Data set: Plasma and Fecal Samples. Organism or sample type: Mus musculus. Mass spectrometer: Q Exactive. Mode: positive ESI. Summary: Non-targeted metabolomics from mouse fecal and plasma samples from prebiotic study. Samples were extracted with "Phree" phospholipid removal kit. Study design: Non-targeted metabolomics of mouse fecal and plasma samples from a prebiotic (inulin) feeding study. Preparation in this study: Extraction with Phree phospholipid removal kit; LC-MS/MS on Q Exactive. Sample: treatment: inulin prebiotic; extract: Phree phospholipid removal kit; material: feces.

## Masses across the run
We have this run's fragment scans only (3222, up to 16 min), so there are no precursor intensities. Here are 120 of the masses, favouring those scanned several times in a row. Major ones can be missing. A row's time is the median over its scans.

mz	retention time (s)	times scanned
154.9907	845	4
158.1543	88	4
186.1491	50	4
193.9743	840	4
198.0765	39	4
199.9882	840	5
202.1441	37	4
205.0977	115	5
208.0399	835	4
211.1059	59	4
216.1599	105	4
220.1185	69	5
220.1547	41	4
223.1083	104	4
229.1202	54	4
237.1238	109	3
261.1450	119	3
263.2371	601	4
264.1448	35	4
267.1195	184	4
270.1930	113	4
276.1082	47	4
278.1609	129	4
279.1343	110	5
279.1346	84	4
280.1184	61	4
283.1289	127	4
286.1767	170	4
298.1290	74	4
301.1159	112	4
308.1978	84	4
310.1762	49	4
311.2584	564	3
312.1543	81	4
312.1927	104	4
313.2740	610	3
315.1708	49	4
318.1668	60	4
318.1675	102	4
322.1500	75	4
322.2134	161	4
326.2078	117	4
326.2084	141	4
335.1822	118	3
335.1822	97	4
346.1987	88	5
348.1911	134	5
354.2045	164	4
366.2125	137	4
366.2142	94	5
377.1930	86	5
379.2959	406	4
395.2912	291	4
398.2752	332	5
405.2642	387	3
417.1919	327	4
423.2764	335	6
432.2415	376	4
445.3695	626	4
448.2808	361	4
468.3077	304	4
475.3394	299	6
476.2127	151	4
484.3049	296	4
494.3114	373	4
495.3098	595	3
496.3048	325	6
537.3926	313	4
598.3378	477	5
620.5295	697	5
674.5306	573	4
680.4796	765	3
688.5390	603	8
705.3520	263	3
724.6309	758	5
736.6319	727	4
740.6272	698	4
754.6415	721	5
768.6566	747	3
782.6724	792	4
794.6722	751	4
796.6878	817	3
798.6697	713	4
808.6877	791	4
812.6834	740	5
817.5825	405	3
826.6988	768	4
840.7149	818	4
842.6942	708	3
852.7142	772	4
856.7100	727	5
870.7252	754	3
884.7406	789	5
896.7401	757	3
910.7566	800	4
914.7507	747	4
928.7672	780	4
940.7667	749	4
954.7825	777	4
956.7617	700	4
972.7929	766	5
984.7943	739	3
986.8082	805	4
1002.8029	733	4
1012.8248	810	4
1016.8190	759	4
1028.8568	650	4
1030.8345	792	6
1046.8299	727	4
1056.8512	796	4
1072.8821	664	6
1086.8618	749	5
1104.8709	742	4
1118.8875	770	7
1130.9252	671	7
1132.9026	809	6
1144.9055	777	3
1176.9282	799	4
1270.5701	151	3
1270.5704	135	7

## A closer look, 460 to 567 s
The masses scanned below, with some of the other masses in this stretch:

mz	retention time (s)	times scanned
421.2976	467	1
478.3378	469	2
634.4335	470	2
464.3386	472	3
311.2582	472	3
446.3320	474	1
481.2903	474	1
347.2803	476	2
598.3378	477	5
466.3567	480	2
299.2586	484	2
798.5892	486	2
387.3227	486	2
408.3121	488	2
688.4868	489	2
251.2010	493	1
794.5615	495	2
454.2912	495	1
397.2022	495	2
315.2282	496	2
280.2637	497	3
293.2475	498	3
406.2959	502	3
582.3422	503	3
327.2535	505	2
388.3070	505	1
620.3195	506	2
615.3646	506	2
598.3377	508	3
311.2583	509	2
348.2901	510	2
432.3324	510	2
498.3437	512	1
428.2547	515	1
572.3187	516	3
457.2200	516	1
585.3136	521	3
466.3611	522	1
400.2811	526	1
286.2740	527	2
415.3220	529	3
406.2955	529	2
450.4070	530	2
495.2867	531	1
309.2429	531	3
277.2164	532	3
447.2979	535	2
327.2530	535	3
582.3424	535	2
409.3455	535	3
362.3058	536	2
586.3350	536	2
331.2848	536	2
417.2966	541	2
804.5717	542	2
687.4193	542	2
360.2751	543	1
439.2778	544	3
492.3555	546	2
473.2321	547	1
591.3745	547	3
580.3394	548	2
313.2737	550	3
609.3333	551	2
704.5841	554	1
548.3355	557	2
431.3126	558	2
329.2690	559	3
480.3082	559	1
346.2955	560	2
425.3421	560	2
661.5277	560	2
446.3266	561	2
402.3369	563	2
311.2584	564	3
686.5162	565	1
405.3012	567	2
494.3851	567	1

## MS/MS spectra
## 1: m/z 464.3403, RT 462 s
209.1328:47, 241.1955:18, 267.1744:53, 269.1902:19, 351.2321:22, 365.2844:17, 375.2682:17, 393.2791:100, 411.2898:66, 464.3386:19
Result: Peaks explained: 411.2898 C27H39O3+, 393.2791 C27H37O2+, 351.2321 C24H31O2+, 209.1328 C16H17+. Best ion formula, uncertain: C27H46NO5+. Likely class: Steroids and steroid derivatives.

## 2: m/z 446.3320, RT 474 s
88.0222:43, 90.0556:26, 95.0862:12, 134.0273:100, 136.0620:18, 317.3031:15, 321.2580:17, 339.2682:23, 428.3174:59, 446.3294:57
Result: Small ions: 136.0620 C5H6N5+, 95.0862 C7H11+, 90.0556 C3H8NO2+. Commonly read as 136.0620 (protonated adenine), though other structures fit.

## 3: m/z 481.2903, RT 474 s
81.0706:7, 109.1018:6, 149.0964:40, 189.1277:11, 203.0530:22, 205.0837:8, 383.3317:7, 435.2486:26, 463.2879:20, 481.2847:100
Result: Losses from the precursor: C2H6O to 435.2486. Small ions: 109.1018 C8H13+, 81.0706 C6H9+.

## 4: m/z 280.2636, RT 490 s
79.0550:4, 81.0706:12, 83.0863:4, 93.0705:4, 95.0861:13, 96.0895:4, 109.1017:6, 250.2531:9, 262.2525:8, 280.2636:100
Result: A weak lead: SPB 18:2;O2, C18H35NO2, [M+H-H2O]+.

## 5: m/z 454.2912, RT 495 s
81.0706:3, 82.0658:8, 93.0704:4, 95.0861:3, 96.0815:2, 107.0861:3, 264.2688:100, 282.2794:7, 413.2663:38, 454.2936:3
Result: Tentative formulas, best first: C23H40N3O6+, score 0.35. Small ions: 82.0658 C5H8N+.

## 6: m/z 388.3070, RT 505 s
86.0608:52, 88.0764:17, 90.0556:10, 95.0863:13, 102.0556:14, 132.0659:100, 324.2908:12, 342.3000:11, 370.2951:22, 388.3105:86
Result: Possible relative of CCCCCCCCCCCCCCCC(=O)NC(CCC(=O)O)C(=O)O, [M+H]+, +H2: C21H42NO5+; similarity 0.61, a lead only. Tentative formulas, best first: C21H42NO5+, score 0.90. If right, neutral C21H41NO5, [M+H]+. Losses from the precursor: CH2O2 + H2O to 324.2908. Small ions: 132.0659 C5H10NO3+, 102.0556 C4H8NO2+, 95.0863 C7H11+, 88.0764 C4H10NO+, 86.0608 C4H8NO+.

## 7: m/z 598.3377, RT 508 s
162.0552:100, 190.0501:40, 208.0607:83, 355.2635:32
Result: Tentative formulas, best first: C34H48NO8+, score 0.79; C27H53NO11P+, score 0.10. Assuming C34H48NO8+: assigned product ions: 208.0607 C10H10NO4+, 162.0552 C9H8NO2+.

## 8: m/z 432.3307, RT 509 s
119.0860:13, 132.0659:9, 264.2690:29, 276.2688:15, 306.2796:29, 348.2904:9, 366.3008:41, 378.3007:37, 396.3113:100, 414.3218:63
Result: Assigned product ions: 414.3218 C23H44NO5+, 396.3113 C23H42NO4+. C23H46NO6+; most likely C23H45NO6 as [M+H]+. No structure assigned.

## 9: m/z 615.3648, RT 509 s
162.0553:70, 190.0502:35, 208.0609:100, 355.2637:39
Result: Best ion formula, uncertain: C34H51N2O8+. Likely class: Steroids and steroid derivatives.

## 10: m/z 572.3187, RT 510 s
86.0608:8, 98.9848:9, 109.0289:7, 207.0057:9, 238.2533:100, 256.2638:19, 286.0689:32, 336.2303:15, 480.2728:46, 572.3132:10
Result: Tentative formulas, best first: C25H51NO11P+, score 0.69; C30H47NNaO8+, score 0.13. If right, neutral C25H50NO11P, [M+H]+. Assuming C25H51NO11P+: fragment formulas: 480.2728 C22H43NO8P+, 238.2533 C16H32N+.

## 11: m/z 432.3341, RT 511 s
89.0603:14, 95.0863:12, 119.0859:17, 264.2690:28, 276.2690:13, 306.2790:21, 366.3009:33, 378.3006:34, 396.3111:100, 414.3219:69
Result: C23H46NO6+; most likely C23H45NO6 as [M+H]+. No structure assigned.

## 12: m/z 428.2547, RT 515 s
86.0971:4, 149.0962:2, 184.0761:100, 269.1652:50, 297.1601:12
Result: Tentative formulas, best first: C24H34N3O4+, score 0.81; C20H40NNaO5P+, score 0.12. If right, neutral C24H33N3O4, [M+H]+. Assuming C24H34N3O4+: assigned product ions: 297.1601 C18H21N2O2+, 269.1652 C17H21N2O+, 184.0761 C12H10NO+.

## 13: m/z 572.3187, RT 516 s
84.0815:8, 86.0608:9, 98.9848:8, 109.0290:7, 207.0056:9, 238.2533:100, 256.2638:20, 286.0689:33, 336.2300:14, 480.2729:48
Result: Tentative formulas, best first: C25H51NO11P+, score 0.69; C30H47NNaO8+, score 0.10. If right, neutral C25H50NO11P, [M+H]+. Assuming C25H51NO11P+: peaks explained: 480.2729 C22H43NO8P+, 238.2533 C16H32N+.

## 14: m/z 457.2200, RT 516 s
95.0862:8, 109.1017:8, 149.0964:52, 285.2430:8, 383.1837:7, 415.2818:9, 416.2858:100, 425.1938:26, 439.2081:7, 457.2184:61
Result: Best ion formula, uncertain: C24H34NaO7+.

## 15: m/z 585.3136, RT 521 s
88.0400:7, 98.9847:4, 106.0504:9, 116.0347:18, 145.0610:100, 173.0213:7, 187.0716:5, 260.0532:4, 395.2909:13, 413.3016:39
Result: C25H50N2O11P+; most likely C25H49N2O11P as [M+H]+. No structure assigned. Likely class: Carboxylic acids and derivatives.
Chance of each structure for C25H49N2O11P [M+H]+:
- 0.15 CC(C)CCCCCCCCCCCC(O)CC(=O)NCC(=O)NC(COP(=O)(O)OCC(O)CO)C(=O)O (in silico)
- 0.85 something else

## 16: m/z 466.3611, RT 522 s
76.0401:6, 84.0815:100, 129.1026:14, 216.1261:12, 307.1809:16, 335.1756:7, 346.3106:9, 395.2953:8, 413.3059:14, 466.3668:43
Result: Small ions: 129.1026 C6H13N2O+, 84.0815 C5H10N+, 76.0401 C2H6NO2+. Commonly read as 84.0815 (lysine or pipecolate immonium), though other structures fit.

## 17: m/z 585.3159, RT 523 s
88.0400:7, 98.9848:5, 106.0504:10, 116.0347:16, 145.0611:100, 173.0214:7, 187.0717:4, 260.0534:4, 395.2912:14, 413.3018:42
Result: C25H50N2O11P+; most likely C25H49N2O11P as [M+H]+. No structure assigned. Likely class: Carboxylic acids and derivatives.
Chance of each structure for C25H49N2O11P [M+H]+:
- 0.15 CC(C)CCCCCCCCCCCC(O)CC(=O)NCC(=O)NC(COP(=O)(O)OCC(O)CO)C(=O)O (in silico)
- 0.85 something else

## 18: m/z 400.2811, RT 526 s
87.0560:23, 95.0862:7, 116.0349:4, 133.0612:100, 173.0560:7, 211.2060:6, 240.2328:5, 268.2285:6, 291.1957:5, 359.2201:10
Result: [M+H]+ of C20H37N3O5; a weak lead is CCCCCCCCCCCCCC(=O)NCC(=O)NC(CC(N)=O)C(=O)O or something close to it. Likely class: Carboxylic acids and derivatives.

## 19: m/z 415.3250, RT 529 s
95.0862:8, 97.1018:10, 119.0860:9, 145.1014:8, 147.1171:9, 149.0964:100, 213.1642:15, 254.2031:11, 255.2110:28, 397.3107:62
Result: Small ions: 149.0964 C10H13O+, 147.1171 C11H15+, 119.0860 C9H11+, 97.1018 C7H13+, 95.0862 C7H11+.

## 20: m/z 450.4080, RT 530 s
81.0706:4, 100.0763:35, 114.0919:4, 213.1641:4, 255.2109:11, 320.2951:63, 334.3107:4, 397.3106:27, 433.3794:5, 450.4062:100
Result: C27H52N3O2+; most likely C27H51N3O2 as [M+H]+. No structure assigned.
Chance of each structure for C27H51N3O2 [M+H]+:
- 0.08 CCCCCC=CCC=CCCCCCCCC(=O)NCCCCNCCCNC(C)=O (in silico)
- 0.92 something else

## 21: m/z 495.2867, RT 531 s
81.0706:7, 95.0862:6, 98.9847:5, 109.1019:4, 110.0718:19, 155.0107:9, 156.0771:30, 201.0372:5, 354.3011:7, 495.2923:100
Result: Small ions: 156.0771 C6H10N3O2+, 109.1019 C8H13+, 95.0862 C7H11+, 81.0706 C6H9+.

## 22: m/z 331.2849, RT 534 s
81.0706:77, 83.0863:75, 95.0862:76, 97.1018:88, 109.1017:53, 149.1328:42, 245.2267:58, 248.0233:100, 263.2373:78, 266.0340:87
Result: C19H39O4+; most likely C19H38O4 as [M+H]+. No structure assigned. Likely class: Fatty Acyls.
Chance of each structure for C19H38O4 [M+H]+:
- 0.11 methyl 10,18-dihydroxyoctadecanoate, COC(=O)CCCCCCCCC(O)CCCCCCCCO
- 0.06 methyl 9,18-dihydroxyoctadecanoate, COC(=O)CCCCCCCC(O)CCCCCCCCCO
- 0.83 something else

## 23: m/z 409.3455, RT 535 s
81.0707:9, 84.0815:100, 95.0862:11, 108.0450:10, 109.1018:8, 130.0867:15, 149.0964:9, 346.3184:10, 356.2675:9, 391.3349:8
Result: Small ions: 149.0964 C10H13O+, 130.0867 C6H12NO2+, 108.0450 C6H6NO+, 95.0862 C7H11+, 84.0815 C5H10N+. Commonly read as 84.0815 (lysine or pipecolate immonium), though other structures fit.

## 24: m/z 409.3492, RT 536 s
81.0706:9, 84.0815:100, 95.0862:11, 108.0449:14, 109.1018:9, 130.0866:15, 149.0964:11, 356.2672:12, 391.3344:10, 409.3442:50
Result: Small ions: 130.0866 C6H12NO2+, 109.1018 C8H13+, 108.0449 C6H6NO+, 95.0862 C7H11+, 84.0815 C5H10N+. Commonly read as 84.0815 (lysine or pipecolate immonium), though other structures fit.

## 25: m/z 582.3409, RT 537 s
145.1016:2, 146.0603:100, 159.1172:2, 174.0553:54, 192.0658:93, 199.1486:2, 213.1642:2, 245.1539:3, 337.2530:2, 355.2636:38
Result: C34H48NO7+; most likely C34H47NO7 as [M+H]+. No structure assigned. Likely class: Steroids and steroid derivatives. This scan alone may not settle the call.
Chance of each structure for C34H47NO7 [M+H]+:
- 0.13 CC(CCC(=O)O)C1CCC2C3C(O)CC4CC(OC(=O)CC5C(=O)Nc6ccccc65)CCC4(C)C3CC(O)C12C (in silico)
- 0.87 something else

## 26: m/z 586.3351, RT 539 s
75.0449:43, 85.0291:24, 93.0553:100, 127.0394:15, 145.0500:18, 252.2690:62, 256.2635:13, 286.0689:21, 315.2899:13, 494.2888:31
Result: Best ion formula, uncertain: C26H53NO11P+. This scan alone may not settle the call.

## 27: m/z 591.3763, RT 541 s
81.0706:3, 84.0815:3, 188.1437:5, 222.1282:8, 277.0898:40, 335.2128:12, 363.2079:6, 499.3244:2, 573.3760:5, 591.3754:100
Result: Small ions: 84.0815 C5H10N+, 81.0706 C6H9+.

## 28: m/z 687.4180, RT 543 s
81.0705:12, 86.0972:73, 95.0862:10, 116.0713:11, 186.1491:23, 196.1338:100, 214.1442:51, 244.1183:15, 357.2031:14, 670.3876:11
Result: Assigned ions: 196.1338 C11H18NO2+, 86.0972 C5H12N+. C33H59N4O11+; most likely C33H55N3O11 as [M+NH4]+. No structure assigned. Likely class: Peptidomimetics.
Chance of each structure for C33H55N3O11 [M+NH4]+:
- 0.20 CC(C)C1OC(=O)C(C(C)C)N(C)C(=O)C(C(C)C)OC(=O)C(C(C)C(=O)O)N(C)C(=O)C(C(C)C)OC(=O)C(C(C)C)N(C)C1=O (in silico)
- 0.03 CC(C)C1OC(=O)C(C(C)C)N(C)C(=O)C(C(C)C)OC(=O)C(C(C)C)N(C)C(=O)C(C(C)C(=O)O)OC(=O)C(C(C)C)N(C)C1=O (in silico)
- 0.77 something else

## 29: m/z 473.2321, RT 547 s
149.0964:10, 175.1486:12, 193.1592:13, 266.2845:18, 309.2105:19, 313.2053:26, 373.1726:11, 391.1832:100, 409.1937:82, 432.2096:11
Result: Tentative formulas, best first: C22H37N2O7S+, score 0.12.

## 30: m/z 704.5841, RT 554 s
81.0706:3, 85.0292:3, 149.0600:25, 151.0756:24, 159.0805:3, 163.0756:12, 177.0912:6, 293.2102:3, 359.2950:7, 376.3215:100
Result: Tentative formulas, best first: C43H78NO6+, score 0.89. If right, neutral C43H74O6, [M+NH4]+. Assuming C43H78NO6+: peaks explained: 376.3215 C24H42NO2+, 163.0756 C10H11O2+, 151.0756 C9H11O2+, 149.0600 C9H9O2+.

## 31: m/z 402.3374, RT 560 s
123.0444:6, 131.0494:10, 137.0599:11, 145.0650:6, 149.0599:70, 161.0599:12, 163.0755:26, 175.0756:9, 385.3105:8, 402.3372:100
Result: Composition C26H44NO2+; not identified further.

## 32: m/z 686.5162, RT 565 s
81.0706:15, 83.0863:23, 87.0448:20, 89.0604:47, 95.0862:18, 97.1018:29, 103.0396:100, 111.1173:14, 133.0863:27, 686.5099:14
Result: Small ions: 133.0863 C6H13O3+, 103.0396 C4H7O3+, 97.1018 C7H13+, 89.0604 C4H9O2+, 83.0863 C6H11+. Commonly read as 133.0863 (polyethylene glycol unit), 89.0604 (polyethylene glycol unit), though other structures fit.

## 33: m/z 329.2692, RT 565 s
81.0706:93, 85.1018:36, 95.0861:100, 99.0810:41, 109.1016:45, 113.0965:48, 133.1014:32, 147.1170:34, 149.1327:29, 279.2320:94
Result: Assigned product ions: 279.2320 C18H31O2+, 95.0861 C7H11+, 81.0706 C6H9+. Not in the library, but it fragments like FA 18:1;O2 offset by +14.0157 = +CH2. Formula C19H36O4, [M+H]+. Reads as one more CH2 (methylated form or homolog). The formula is firmer than the structure.

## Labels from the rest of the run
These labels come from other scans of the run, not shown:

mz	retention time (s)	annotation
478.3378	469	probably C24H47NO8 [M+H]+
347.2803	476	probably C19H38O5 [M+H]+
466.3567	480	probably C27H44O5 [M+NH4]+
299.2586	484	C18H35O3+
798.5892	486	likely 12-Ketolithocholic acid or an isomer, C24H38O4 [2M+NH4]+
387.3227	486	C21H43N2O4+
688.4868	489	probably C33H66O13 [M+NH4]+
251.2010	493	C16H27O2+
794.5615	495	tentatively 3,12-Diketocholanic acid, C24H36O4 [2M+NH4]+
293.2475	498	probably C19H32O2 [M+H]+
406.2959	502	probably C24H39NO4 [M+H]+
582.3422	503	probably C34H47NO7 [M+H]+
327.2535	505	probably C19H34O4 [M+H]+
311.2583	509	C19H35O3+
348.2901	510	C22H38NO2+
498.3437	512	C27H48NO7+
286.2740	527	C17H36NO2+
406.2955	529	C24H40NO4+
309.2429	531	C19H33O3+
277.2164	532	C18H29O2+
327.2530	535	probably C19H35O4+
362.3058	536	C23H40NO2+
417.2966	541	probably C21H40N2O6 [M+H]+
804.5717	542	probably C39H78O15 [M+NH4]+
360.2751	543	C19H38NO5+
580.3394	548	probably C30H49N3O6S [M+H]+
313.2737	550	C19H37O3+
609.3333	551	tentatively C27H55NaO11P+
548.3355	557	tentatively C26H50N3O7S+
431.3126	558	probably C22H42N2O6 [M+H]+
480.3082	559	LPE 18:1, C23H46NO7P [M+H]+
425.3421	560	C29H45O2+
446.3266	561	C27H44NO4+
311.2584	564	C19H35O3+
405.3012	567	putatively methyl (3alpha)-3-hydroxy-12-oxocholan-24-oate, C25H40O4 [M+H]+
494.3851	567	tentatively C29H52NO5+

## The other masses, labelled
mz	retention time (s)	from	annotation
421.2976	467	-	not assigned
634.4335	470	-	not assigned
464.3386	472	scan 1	tentatively C27H46NO5+
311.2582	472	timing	probably [M+H-2H2O]+ of the molecule that gives 347.2803 (C19H38O5)
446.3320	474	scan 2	not assigned
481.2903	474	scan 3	not assigned
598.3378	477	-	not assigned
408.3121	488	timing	probably [M+NH4]+ of the molecule that gives 798.5892 (likely 12-Ketolithocholic acid or an isomer)
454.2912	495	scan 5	not assigned
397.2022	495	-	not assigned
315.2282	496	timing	probably [M+Na]+ of the molecule that gives 293.2475 (C19H32O2)
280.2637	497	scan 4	tentatively SPB 18:2;O2, C18H35NO2 [M+H-H2O]+
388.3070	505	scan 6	not assigned
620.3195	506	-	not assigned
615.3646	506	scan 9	tentatively C34H51N2O8+
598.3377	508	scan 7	not assigned
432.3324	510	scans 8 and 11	probably C23H45NO6 [M+H]+
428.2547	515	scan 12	not assigned
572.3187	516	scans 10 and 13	not assigned
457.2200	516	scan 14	tentatively C24H34NaO7+
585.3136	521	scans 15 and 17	probably C25H49N2O11P [M+H]+
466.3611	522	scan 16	not assigned
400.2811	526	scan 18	tentatively CCCCCCCCCCCCCC(=O)NCC(=O)NC(CC(N)=O)C(=O)O or an isomer, C20H37N3O5 [M+H]+
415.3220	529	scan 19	not assigned
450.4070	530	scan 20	probably C27H51N3O2 [M+H]+
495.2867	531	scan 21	not assigned
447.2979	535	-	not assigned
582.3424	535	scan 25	probably C34H47NO7 [M+H]+
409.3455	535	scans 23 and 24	not assigned
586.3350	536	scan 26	tentatively C26H53NO11P+
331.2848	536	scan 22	probably C19H38O4 [M+H]+
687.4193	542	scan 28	probably C33H55N3O11 [M+NH4]+
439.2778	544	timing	probably [M+Na]+ of the molecule that gives 417.2966 (C21H40N2O6)
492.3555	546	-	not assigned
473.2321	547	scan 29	not assigned
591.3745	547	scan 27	not assigned
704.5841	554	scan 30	not assigned
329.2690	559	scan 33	probably C19H36O4 [M+H]+
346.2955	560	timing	probably [M+NH4]+ of the molecule that gives 329.2690 (C19H36O4)
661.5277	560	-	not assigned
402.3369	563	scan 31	C26H44NO2+
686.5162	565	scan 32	not assigned

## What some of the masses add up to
- At 476 s, 2 masses probably come from one molecule, C19H38O5: 347.2803 [M+H]+ and 311.2582 [M+H-2H2O]+.
- At 486 s, 2 masses probably come from one molecule, likely 12-Ketolithocholic acid or an isomer (C24H38O4): 798.5892 [2M+NH4]+ and 408.3121 [M+NH4]+.
- At 498 s, 2 masses probably come from one molecule, C19H32O2: 293.2475 [M+H]+ and 315.2282 [M+Na]+.
- At 541 s, 2 masses probably come from one molecule, C21H40N2O6: 417.2966 [M+H]+ and 439.2778 [M+Na]+.
- At 559 s, 2 masses probably come from one molecule, C19H36O4: 329.2690 [M+H]+ and 346.2955 [M+NH4]+.